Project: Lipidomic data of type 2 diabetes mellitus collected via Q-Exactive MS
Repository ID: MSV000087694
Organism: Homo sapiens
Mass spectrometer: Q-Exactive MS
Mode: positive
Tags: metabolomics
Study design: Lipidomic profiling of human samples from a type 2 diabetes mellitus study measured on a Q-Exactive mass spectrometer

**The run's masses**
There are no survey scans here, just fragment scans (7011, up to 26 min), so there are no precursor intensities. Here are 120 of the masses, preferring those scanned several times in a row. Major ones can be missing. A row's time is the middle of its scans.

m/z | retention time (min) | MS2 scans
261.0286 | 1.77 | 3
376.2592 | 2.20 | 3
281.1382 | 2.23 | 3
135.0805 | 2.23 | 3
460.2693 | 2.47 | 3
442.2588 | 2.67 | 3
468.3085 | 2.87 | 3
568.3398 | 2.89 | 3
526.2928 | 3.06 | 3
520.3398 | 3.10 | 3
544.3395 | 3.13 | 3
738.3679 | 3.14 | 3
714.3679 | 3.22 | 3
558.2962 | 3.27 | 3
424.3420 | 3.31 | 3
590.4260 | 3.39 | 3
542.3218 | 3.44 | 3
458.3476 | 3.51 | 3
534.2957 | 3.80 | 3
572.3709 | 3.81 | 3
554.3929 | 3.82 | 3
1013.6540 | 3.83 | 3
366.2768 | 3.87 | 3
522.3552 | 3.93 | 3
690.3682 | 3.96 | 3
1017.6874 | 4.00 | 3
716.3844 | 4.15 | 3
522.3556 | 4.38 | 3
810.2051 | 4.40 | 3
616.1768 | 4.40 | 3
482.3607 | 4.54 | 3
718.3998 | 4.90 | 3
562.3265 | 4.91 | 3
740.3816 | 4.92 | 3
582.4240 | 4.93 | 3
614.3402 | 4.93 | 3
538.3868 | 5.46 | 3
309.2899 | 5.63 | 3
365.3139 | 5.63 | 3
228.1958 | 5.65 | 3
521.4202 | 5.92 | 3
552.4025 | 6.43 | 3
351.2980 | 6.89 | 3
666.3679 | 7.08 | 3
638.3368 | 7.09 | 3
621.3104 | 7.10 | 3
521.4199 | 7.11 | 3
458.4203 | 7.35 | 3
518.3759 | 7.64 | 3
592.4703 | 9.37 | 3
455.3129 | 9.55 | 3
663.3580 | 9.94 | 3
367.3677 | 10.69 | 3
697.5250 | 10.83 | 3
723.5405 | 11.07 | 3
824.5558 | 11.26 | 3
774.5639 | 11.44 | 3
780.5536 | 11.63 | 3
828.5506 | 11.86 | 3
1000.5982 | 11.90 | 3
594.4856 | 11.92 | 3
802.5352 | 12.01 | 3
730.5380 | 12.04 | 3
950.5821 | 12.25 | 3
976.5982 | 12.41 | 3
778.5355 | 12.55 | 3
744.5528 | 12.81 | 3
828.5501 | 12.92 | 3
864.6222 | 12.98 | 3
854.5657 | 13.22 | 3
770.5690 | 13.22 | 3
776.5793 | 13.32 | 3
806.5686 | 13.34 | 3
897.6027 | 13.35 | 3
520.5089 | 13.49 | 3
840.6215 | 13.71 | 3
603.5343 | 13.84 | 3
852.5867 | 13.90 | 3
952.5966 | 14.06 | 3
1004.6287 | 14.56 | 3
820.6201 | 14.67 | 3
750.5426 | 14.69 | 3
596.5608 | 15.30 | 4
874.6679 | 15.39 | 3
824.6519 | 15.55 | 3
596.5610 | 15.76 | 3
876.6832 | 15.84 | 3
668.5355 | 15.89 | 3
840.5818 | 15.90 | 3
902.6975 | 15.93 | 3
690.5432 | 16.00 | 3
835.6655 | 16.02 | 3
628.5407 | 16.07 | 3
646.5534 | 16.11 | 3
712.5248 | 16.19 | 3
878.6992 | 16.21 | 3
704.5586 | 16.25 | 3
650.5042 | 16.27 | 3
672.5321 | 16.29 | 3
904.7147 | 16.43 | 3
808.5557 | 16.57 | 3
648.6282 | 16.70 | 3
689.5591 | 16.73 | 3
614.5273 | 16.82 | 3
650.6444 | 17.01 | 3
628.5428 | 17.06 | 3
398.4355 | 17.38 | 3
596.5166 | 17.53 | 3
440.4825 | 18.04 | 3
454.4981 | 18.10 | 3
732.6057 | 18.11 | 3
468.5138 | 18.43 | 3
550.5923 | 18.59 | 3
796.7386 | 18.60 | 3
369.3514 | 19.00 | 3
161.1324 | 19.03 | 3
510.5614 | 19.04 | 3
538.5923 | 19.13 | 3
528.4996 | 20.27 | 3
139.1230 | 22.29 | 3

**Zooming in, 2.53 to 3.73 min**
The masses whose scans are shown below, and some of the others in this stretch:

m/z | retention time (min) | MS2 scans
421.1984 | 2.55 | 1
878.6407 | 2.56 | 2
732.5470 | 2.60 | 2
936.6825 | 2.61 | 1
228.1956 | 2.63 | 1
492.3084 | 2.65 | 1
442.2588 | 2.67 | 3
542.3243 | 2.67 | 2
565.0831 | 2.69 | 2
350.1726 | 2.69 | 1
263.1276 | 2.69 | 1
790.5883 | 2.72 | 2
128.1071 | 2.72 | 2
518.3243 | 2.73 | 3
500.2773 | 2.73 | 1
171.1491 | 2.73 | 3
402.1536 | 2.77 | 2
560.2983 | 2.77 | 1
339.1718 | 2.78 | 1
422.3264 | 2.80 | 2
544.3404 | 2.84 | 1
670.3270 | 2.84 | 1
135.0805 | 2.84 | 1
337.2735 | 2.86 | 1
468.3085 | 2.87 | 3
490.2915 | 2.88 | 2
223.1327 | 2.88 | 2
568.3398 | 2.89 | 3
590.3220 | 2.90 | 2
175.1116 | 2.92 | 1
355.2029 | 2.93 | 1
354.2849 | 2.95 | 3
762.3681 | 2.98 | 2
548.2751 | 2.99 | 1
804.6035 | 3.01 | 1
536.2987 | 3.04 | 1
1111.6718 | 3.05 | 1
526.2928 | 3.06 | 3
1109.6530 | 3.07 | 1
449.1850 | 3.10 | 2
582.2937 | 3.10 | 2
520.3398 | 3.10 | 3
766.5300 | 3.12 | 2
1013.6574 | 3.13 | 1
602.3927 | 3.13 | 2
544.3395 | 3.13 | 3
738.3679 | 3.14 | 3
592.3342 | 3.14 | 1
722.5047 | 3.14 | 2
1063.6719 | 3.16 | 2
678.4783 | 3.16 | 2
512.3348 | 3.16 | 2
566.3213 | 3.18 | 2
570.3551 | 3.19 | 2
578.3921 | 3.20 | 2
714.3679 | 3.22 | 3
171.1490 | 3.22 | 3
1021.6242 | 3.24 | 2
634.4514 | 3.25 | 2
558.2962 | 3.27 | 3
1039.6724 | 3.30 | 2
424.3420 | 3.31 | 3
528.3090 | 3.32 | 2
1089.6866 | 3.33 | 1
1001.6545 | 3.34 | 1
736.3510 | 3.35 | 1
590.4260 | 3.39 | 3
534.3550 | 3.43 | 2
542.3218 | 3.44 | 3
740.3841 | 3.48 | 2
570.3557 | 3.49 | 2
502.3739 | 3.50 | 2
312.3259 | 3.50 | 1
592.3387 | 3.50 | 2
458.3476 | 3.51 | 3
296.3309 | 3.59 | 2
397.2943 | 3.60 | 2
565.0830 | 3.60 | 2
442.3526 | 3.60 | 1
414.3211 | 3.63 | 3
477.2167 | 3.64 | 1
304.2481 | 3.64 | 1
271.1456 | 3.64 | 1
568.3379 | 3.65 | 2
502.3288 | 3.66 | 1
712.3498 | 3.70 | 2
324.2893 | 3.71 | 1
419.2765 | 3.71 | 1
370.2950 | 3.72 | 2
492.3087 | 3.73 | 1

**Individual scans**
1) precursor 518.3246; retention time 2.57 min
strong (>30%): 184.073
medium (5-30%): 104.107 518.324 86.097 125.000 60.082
LPC 18:3, C26H48NO7P, [M+H]+; lysophosphatidylcholine by its class-specific fragments.
Fragment ions: 60.082: C3H10N+ | 86.097: C5H12N+ | 104.107: C5H14NO+ | 125.000: C2H6O4P+ | 184.073: C5H15NO4P+ | 518.324: C26H49NO7P+ (precursor)

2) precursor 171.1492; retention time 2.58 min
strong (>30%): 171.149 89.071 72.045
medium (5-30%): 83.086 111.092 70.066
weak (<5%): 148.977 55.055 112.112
Ion C9H19N2O+, likely [M+H]+ of C9H18N2O; structure open.
Fragment ions: 55.055: C4H7+ loss of C5H12N2O | 70.066: C4H8N+ loss of C5H11NO | 72.045: C3H6NO+ loss of C6H13N | 83.086: C6H11+ loss of C3H8N2O | 89.071: C3H9N2O+ loss of C6H10 | 111.092: C6H11N2+ loss of C3H8O | 112.112: C7H14N+ loss of C2H5NO | 171.149: C9H19N2O+ (precursor)
Candidates for C9H18N2O [M+H]+, with the chance of each: 3-Cyclohexyl-1,1-dimethylurea, CN(C)C(=O)NC1CCCCC1 (0.28) | none of these (0.72)

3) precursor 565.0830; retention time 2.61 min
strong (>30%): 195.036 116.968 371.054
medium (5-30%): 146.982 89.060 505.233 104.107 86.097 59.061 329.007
Small ions: 104.107 C5H14NO+, 89.060 C4H9O2+, 86.097 C5H12N+. Commonly read as 89.060 (polyethylene glycol unit), though other structures fit.

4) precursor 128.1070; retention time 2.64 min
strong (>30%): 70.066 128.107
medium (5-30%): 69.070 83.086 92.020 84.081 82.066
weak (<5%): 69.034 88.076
Composition C7H14NO+; not identified further.
Fragment ions: 69.034: C4H5O+ loss of C3H9N | 69.070: C5H9+ loss of C2H5NO | 70.066: C4H8N+ loss of C3H6O | 82.066: C5H8N+ loss of C2H6O | 83.086: C6H11+ loss of CH3NO | 84.081: C5H10N+ loss of C2H4O | 88.076: C4H10NO+ loss of C3H4 | 128.107: C7H14NO+ (precursor)

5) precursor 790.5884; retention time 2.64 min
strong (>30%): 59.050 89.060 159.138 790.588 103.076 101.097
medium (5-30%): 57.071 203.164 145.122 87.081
Ion C39H84NO14+, likely [M+NH4]+ of C39H80O14; structure open. Class: Organooxygen compounds.
Fragment ions: 57.071: C4H9+ | 59.050: C3H7O+ | 87.081: C5H11O+ | 89.060: C4H9O2+ | 101.097: C6H13O+ | 103.076: C5H11O2+ | 145.122: C8H17O2+ | 159.138: C9H19O2+ | 790.588: C39H84NO14+ (precursor)

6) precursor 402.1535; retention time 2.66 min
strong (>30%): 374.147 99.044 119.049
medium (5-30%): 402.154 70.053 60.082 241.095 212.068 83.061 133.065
Small ions: 133.065 C9H9O+, 99.044 C5H7O2+, 83.061 C4H7N2+.

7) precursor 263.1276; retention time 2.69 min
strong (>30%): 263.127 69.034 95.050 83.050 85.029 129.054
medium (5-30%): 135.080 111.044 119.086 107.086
Composition C15H19O4+; not identified further.
Fragment ions: 69.034: C4H5O+ loss of C11H14O3 | 83.050: C5H7O+ loss of C10H12O3 | 85.029: C4H5O2+ loss of C11H14O2 | 95.050: C6H7O+ loss of C9H12O3 | 107.086: C8H11+ loss of C7H8O4 | 111.044: C6H7O2+ loss of C9H12O2 | 119.086: C9H11+ loss of C6H8O4 | 129.054: C6H9O3+ loss of C9H10O | 135.080: C9H11O+ loss of C6H8O3 | 263.127: C15H19O4+ (precursor)

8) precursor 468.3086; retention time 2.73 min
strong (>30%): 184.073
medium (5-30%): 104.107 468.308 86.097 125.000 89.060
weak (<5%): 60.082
lysophosphatidylcholine; LPC 14:0; C22H46NO7P; [M+H]+.
Fragment ions: 60.082: C3H10N+ | 86.097: C5H12N+ | 89.060: C4H9O2+ | 104.107: C5H14NO+ | 125.000: C2H6O4P+ | 184.073: C5H15NO4P+ | 468.308: C22H47NO7P+ (precursor)

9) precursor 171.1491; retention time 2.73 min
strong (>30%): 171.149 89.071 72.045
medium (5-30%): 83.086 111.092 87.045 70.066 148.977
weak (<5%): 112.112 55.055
Ion C9H19N2O+, likely [M+H]+ of C9H18N2O; structure open.
Fragment ions: 55.055: C4H7+ loss of C5H12N2O | 70.066: C4H8N+ loss of C5H11NO | 72.045: C3H6NO+ loss of C6H13N | 83.086: C6H11+ loss of C3H8N2O | 89.071: C3H9N2O+ loss of C6H10 | 111.092: C6H11N2+ loss of C3H8O | 112.112: C7H14N+ loss of C2H5NO | 171.149: C9H19N2O+ (precursor)
Candidates for C9H18N2O [M+H]+, with the chance of each: 3-Cyclohexyl-1,1-dimethylurea, CN(C)C(=O)NC1CCCCC1 (0.28) | none of these (0.72)

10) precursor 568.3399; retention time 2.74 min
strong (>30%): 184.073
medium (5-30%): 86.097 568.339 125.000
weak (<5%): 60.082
Lipid: LPC 22:6 (C30H50NO7P, [M+H]+).
Fragment ions: 60.082: C3H10N+ | 86.097: C5H12N+ | 125.000: C2H6O4P+ | 184.073: C5H15NO4P+ | 568.339: C30H51NO7P+ (precursor)

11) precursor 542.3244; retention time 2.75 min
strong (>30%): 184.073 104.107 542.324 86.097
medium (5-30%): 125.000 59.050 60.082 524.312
lysophosphatidylcholine; LPC 20:5; C28H48NO7P; [M+H]+.
Fragment ions: 59.050: C3H7O+ | 60.082: C3H10N+ | 86.097: C5H12N+ | 104.107: C5H14NO+ | 125.000: C2H6O4P+ | 184.073: C5H15NO4P+ | 542.324: C28H49NO7P+ (precursor)

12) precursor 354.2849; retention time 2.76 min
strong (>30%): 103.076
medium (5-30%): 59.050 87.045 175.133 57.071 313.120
Ion C17H40NO6+, likely [M+NH4]+ of C17H36O6; structure open. Class: Organooxygen compounds.
Fragment ions: 57.071: C4H9+ | 59.050: C3H7O+ | 87.045: C4H7O2+ | 103.076: C5H11O2+ | 175.133: C9H19O3+
Candidates for C17H36O6 [M+NH4]+, with the chance of each: CCCCOCCOCCOCOCCOCCOCCCC (0.42) | none of these (0.58)

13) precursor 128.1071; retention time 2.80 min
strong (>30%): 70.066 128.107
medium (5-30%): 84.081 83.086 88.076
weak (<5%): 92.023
Composition C7H14NO+; not identified further.
Fragment ions: 70.066: C4H8N+ loss of C3H6O | 83.086: C6H11+ loss of CH3NO | 84.081: C5H10N+ loss of C2H4O | 88.076: C4H10NO+ loss of C3H4 | 128.107: C7H14NO+ (precursor)

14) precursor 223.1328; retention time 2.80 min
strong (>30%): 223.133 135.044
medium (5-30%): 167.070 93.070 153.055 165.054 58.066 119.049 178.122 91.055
Ion C13H19O3+, likely [M+H]+ of C13H18O3; structure open.
Fragment ions: 91.055: C7H7+ loss of C6H12O3 | 93.070: C7H9+ loss of C6H10O3 | 119.049: C8H7O+ loss of C5H12O2 | 135.044: C8H7O2+ loss of C5H12O | 153.055: C8H9O3+ loss of C5H10 | 165.054: C9H9O3+ loss of C4H10 | 167.070: C9H11O3+ loss of C4H8 | 223.133: C13H19O3+ (precursor)

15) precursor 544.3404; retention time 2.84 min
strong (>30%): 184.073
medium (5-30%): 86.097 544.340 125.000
Lipid: LPC 20:4 (C28H50NO7P, [M+H]+).
Fragment ions: 86.097: C5H12N+ | 125.000: C2H6O4P+ | 184.073: C5H15NO4P+ | 544.340: C28H51NO7P+ (precursor)

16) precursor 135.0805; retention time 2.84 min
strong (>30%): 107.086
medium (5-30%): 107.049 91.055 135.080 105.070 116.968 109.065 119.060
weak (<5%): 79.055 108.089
Composition C9H11O+; not identified further. Class: Benzene and substituted derivatives. Possibly formed in the source.
Fragment ions: 79.055: C6H7+ loss of C3H4O | 91.055: C7H7+ loss of C2H4O | 105.070: C8H9+ loss of CH2O | 107.049: C7H7O+ loss of C2H4 | 107.086: C8H11+ loss of CO | 109.065: C7H9O+ loss of C2H2 | 135.080: C9H11O+ (precursor)

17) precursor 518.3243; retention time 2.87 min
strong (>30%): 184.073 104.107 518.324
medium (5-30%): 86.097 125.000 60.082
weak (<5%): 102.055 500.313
LPC 18:3, C26H48NO7P, [M+H]+; lysophosphatidylcholine by its class-specific fragments.
Fragment ions: 60.082: C3H10N+ | 86.097: C5H12N+ | 102.055: C4H8NO2+ | 104.107: C5H14NO+ | 125.000: C2H6O4P+ | 184.073: C5H15NO4P+ | 518.324: C26H49NO7P+ (precursor)

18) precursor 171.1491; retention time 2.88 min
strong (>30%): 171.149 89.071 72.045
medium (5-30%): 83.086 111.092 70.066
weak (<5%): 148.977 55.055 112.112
Ion C9H19N2O+, likely [M+H]+ of C9H18N2O; structure open.
Fragment ions: 55.055: C4H7+ loss of C5H12N2O | 70.066: C4H8N+ loss of C5H11NO | 72.045: C3H6NO+ loss of C6H13N | 83.086: C6H11+ loss of C3H8N2O | 89.071: C3H9N2O+ loss of C6H10 | 111.092: C6H11N2+ loss of C3H8O | 112.112: C7H14N+ loss of C2H5NO | 171.149: C9H19N2O+ (precursor)
Candidates for C9H18N2O [M+H]+, with the chance of each: 3-Cyclohexyl-1,1-dimethylurea, CN(C)C(=O)NC1CCCCC1 (0.28) | none of these (0.72)

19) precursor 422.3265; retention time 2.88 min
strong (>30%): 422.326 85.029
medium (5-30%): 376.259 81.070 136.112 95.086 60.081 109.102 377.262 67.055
Composition C25H44NO4+; not identified further. Class: Fatty Acyls.
Fragment ions: 60.081: C3H10N+ | 67.055: C5H7+ | 81.070: C6H9+ | 85.029: C4H5O2+ | 95.086: C7H11+ | 109.102: C8H13+ | 136.112: C9H14N+ | 422.326: C25H44NO4+ (precursor)

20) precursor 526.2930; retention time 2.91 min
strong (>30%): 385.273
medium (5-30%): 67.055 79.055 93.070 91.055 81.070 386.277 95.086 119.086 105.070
[M+H]+ of LPE 22:6, C27H44NO7P (rule-based lipid annotation). Double-bond position and branching are not determined.
Fragment ions: 67.055: C5H7+ | 79.055: C6H7+ | 81.070: C6H9+ | 91.055: C7H7+ | 93.070: C7H9+ | 95.086: C7H11+ | 105.070: C8H9+ | 119.086: C9H11+

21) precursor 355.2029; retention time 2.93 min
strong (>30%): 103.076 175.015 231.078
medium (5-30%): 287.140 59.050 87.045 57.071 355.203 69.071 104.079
Neutral losses: C5H8 to 287.140. Small ions: 103.076 C5H11O2+, 87.045 C4H7O2+, 69.071 C5H9+.

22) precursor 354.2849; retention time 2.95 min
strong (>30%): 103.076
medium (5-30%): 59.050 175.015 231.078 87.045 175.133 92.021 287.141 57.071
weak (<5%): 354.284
Ion C17H40NO6+, likely [M+NH4]+ of C17H36O6; structure open. Class: Organooxygen compounds.
Fragment ions: 57.071: C4H9+ | 59.050: C3H7O+ | 87.045: C4H7O2+ | 103.076: C5H11O2+ | 175.133: C9H19O3+ | 354.284: C17H40NO6+ (precursor)
Candidates for C17H36O6 [M+NH4]+, with the chance of each: CCCCOCCOCCOCOCCOCCOCCCC (0.41) | none of these (0.59)

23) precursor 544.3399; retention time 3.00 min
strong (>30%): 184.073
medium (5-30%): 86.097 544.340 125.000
Lipid: LPC 20:4 (C28H50NO7P, [M+H]+).
Fragment ions: 86.097: C5H12N+ | 125.000: C2H6O4P+ | 184.073: C5H15NO4P+ | 544.340: C28H51NO7P+ (precursor)

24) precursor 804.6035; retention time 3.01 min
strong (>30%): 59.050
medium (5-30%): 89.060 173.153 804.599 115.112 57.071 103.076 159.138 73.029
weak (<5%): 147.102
Ion formula probably C40H86NO14+.
Fragment ions: 57.071: C4H9+ | 59.050: C3H7O+ | 73.029: C3H5O2+ | 89.060: C4H9O2+ | 103.076: C5H11O2+ | 115.112: C7H15O+ | 147.102: C7H15O3+ | 159.138: C9H19O2+ | 173.153: C10H21O2+ | 804.599: C40H86NO14+ (precursor)

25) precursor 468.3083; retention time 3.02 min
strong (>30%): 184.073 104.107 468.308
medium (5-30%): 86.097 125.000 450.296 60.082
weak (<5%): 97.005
[M+H]+ of LPC 14:0, C22H46NO7P (rule-based lipid annotation).
Fragment ions: 60.082: C3H10N+ | 86.097: C5H12N+ | 97.005: CH6O3P+ | 104.107: C5H14NO+ | 125.000: C2H6O4P+ | 184.073: C5H15NO4P+ | 468.308: C22H47NO7P+ (precursor)

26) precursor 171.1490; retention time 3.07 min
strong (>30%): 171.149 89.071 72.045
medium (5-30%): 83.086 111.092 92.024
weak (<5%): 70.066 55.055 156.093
Ion C9H19N2O+, likely [M+H]+ of C9H18N2O; structure open.
Fragment ions: 55.055: C4H7+ loss of C5H12N2O | 70.066: C4H8N+ loss of C5H11NO | 72.045: C3H6NO+ loss of C6H13N | 83.086: C6H11+ loss of C3H8N2O | 89.071: C3H9N2O+ loss of C6H10 | 111.092: C6H11N2+ loss of C3H8O | 171.149: C9H19N2O+ (precursor)
Candidates for C9H18N2O [M+H]+, with the chance of each: 3-Cyclohexyl-1,1-dimethylurea, CN(C)C(=O)NC1CCCCC1 (0.28) | none of these (0.72)

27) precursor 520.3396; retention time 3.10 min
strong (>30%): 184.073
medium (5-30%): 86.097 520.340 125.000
[M+H]+ of LPC 18:2, C26H50NO7P (rule-based lipid annotation).
Fragment ions: 86.097: C5H12N+ | 125.000: C2H6O4P+ | 184.073: C5H15NO4P+ | 520.340: C26H51NO7P+ (precursor)

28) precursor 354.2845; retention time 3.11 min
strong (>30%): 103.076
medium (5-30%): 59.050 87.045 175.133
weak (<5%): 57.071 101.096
Ion C17H40NO6+, likely [M+NH4]+ of C17H36O6; structure open. Class: Organooxygen compounds.
Fragment ions: 57.071: C4H9+ | 59.050: C3H7O+ | 87.045: C4H7O2+ | 101.096: C6H13O+ | 103.076: C5H11O2+ | 175.133: C9H19O3+
Candidates for C17H36O6 [M+NH4]+, with the chance of each: CCCCOCCOCCOCOCCOCCOCCCC (0.42) | none of these (0.58)

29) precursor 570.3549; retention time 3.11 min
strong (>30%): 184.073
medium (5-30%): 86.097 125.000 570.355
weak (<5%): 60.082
[M+H]+ of LPC 22:5, C30H52NO7P (rule-based lipid annotation).
Fragment ions: 60.082: C3H10N+ | 86.097: C5H12N+ | 125.000: C2H6O4P+ | 184.073: C5H15NO4P+ | 570.355: C30H53NO7P+ (precursor)

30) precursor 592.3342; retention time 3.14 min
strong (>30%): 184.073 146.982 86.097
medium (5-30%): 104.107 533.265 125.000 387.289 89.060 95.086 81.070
Composition C30H52NNaO7P+; not identified further. Class: Glycerophospholipids.
Fragment ions: 81.070: C6H9+ | 86.097: C5H12N+ | 95.086: C7H11+ | 104.107: C5H14NO+ | 146.982: C2H5NaO4P+ | 387.289: C23H40NaO3+ | 533.265: C27H43NaO7P+ loss of C3H9N

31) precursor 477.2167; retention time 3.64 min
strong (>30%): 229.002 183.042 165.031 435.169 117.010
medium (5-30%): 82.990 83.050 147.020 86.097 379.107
Small ions: 86.097 C5H12N+, 83.050 C5H7O+.

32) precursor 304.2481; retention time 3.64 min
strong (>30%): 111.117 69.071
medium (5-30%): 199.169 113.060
Likely 2,2,4-Trimethyl-1,3-pentadienol diisobutyrate, CC(C)C(=O)OCC(C)(C)C(OC(=O)C(C)C)C(C)C (C16H30O4, [M+NH4]+). Class: Carboxylic acids and derivatives.
Fragment ions: 69.071: C5H9+ | 111.117: C8H15+ loss of C8H19NO4 | 113.060: C6H9O2+ | 199.169: C12H23O2+ loss of C4H11NO2
Candidates for C16H30O4 [M+NH4]+, with the chance of each: 2,2,4-Trimethyl-1,3-pentadienol diisobutyrate, CC(C)C(=O)OCC(C)(C)C(OC(=O)C(C)C)C(C)C (0.87) | (3-butanoyloxy-2,2,4-trimethylpentyl) butanoate, CCCC(=O)OCC(C)(C)C(OC(=O)CCC)C(C)C (0.04) | none of these (0.09)

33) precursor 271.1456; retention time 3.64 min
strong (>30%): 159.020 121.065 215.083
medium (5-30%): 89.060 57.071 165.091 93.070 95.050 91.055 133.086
Ion C14H24O3P+, likely [M+H]+ of C14H23O3P; structure open.
Fragment ions: 57.071: C4H9+ | 91.055: C7H7+ loss of C7H17O3P | 93.070: C7H9+ loss of C7H15O3P | 159.020: C6H8O3P+ loss of C8H16 | 215.083: C10H16O3P+ loss of C4H8

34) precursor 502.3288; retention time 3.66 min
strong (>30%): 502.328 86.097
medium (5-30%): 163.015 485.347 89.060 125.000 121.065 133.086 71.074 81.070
Ion formula probably C26H49NO6P+.
Fragment ions: 81.070: C6H9+ | 86.097: C5H12N+ | 121.065: C8H9O+ | 125.000: C2H6O4P+ | 163.015: C5H8O4P+ | 502.328: C26H49NO6P+ (precursor)

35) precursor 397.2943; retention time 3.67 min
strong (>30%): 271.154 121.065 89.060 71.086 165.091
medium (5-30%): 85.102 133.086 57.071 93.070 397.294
Composition C23H41O5+; not identified further.
Fragment ions: 57.071: C4H9+ | 71.086: C5H11+ | 85.102: C6H13+ | 93.070: C7H9+ | 121.065: C8H9O+ | 165.091: C10H13O2+ | 397.294: C23H41O5+ (precursor)

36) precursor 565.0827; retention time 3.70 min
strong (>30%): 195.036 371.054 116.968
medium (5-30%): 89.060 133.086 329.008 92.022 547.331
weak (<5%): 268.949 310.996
Small ions: 133.086 C6H13O3+, 89.060 C4H9O2+. Commonly read as 89.060 (polyethylene glycol unit), though other structures fit.

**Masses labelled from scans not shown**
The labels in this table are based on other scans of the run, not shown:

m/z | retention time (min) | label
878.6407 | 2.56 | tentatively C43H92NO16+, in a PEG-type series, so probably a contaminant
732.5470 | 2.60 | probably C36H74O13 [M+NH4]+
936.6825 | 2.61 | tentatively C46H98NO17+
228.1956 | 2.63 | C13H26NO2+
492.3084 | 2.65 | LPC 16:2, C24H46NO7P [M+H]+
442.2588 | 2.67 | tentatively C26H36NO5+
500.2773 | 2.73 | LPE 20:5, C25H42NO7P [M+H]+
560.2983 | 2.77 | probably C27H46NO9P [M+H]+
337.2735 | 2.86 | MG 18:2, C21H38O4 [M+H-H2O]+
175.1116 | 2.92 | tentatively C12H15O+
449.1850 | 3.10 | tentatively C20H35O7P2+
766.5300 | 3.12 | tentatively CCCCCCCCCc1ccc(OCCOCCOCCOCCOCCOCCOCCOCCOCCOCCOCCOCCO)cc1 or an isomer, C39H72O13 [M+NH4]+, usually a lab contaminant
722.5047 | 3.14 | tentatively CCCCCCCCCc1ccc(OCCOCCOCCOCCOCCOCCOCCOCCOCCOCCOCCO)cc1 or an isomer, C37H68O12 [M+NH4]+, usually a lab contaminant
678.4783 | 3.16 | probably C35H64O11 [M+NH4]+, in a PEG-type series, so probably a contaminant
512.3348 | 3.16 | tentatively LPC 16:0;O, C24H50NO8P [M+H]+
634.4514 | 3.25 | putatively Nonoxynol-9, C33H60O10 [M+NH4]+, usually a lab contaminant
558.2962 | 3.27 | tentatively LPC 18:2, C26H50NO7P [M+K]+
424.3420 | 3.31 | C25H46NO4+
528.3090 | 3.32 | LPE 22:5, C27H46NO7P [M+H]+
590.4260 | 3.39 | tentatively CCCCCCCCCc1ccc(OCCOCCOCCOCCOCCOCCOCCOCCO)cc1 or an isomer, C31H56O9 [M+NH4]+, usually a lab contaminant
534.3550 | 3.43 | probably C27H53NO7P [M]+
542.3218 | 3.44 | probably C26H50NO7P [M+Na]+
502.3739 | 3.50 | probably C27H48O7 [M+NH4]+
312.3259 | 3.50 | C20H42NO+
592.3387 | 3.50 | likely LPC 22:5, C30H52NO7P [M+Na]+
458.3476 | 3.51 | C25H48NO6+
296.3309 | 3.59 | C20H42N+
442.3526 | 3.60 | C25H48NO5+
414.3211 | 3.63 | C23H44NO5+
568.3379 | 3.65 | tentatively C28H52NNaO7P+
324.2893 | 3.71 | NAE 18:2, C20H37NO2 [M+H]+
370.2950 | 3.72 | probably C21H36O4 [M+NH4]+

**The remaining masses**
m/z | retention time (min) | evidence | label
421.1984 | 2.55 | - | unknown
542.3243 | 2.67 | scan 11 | LPC 20:5, C28H48NO7P [M+H]+
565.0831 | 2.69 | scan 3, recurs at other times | unknown (perhaps background, or a peak's tail)
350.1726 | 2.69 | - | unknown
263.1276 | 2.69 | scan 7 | C15H19O4+
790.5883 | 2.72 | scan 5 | probably C39H80O14 [M+NH4]+, in a PEG-type series, so probably a contaminant
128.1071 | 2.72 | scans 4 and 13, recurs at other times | C7H14NO+ (perhaps background, or a peak's tail)
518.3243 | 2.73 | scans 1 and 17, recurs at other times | LPC 18:3, C26H48NO7P [M+H]+ (perhaps background, or a peak's tail)
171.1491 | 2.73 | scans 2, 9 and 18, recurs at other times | probably C9H18N2O [M+H]+ (perhaps background, or a peak's tail)
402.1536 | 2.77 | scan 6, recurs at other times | unknown (perhaps background, or a peak's tail)
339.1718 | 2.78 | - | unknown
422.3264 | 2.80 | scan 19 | C25H44NO4+
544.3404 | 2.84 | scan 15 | LPC 20:4, C28H50NO7P [M+H]+
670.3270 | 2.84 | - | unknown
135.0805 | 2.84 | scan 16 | C9H11O+
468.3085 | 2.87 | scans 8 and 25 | LPC 14:0, C22H46NO7P [M+H]+
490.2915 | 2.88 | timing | probably [M+Na]+ of the molecule that gives 468.3085 (LPC 14:0)
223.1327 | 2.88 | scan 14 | probably C13H18O3 [M+H]+
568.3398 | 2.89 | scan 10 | LPC 22:6, C30H50NO7P [M+H]+
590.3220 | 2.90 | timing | probably [M+Na]+ of the molecule that gives 568.3398 (LPC 22:6)
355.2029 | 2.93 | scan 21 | unknown
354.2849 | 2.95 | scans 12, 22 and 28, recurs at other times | probably C17H36O6 [M+NH4]+ (perhaps background, or a peak's tail)
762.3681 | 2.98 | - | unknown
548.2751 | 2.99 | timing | probably [M+Na]+ of the molecule that gives 526.2928 (LPE 22:6)
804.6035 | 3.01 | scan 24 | tentatively C40H86NO14+
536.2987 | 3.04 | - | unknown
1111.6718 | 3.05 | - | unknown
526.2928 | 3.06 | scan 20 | LPE 22:6, C27H44NO7P [M+H]+
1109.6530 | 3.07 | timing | probably [2M+Na]+ of the molecule that gives 544.3395 (LPC 20:4)
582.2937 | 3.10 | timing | probably [M+K]+ of the molecule that gives 544.3395 (LPC 20:4)
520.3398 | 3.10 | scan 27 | LPC 18:2, C26H50NO7P [M+H]+
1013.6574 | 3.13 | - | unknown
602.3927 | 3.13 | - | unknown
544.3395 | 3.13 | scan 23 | LPC 20:4, C28H50NO7P [M+H]+
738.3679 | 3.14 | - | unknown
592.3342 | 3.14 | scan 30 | C30H52NNaO7P+
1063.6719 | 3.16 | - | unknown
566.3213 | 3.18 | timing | probably [M+Na]+ of the molecule that gives 544.3395 (LPC 20:4)
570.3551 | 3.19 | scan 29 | LPC 22:5, C30H52NO7P [M+H]+
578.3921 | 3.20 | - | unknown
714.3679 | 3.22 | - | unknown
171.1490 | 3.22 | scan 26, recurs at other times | probably C9H18N2O [M+H]+ (perhaps background, or a peak's tail)
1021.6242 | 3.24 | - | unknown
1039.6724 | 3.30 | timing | probably [2M+H]+ of the molecule that gives 558.2962 (tentatively LPC 18:2)
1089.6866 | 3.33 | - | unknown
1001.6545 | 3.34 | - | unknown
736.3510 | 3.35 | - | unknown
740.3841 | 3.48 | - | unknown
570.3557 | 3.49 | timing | probably [M+H]+ of the molecule that gives 592.3387 (likely LPC 22:5)
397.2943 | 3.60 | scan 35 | C23H41O5+
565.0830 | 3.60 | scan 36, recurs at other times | unknown (perhaps background, or a peak's tail)
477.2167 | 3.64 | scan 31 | unknown
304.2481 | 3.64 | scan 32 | likely 2,2,4-Trimethyl-1,3-pentadienol diisobutyrate, C16H30O4 [M+NH4]+, usually a lab contaminant
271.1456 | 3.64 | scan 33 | probably C14H23O3P [M+H]+
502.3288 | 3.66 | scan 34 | tentatively C26H49NO6P+
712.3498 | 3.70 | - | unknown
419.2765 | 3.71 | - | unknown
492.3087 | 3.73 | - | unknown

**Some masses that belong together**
- At 2.87 min, 2 masses probably come from one molecule, LPC 14:0 (C22H46NO7P): 468.3085 [M+H]+ and 490.2915 [M+Na]+.
- At 2.89 min, 2 masses probably come from one molecule, LPC 22:6 (C30H50NO7P): 568.3398 [M+H]+ and 590.3220 [M+Na]+.
- At 3.06 min, 2 masses probably come from one molecule, LPE 22:6 (C27H44NO7P): 526.2928 [M+H]+ and 548.2751 [M+Na]+.
- At 3.13 min, 4 masses probably come from one molecule, LPC 20:4 (C28H50NO7P): 544.3395 [M+H]+, 566.3213 [M+Na]+, 582.2937 [M+K]+ and 1109.6530 [2M+Na]+.
- At 3.27 min, 2 masses probably come from one molecule, tentatively LPC 18:2 (C26H50NO7P): 558.2962 [M+K]+ and 1039.6724 [2M+H]+.
- At 3.50 min, 2 masses probably come from one molecule, likely LPC 22:5 (C30H52NO7P): 592.3387 [M+Na]+ and 570.3557 [M+H]+.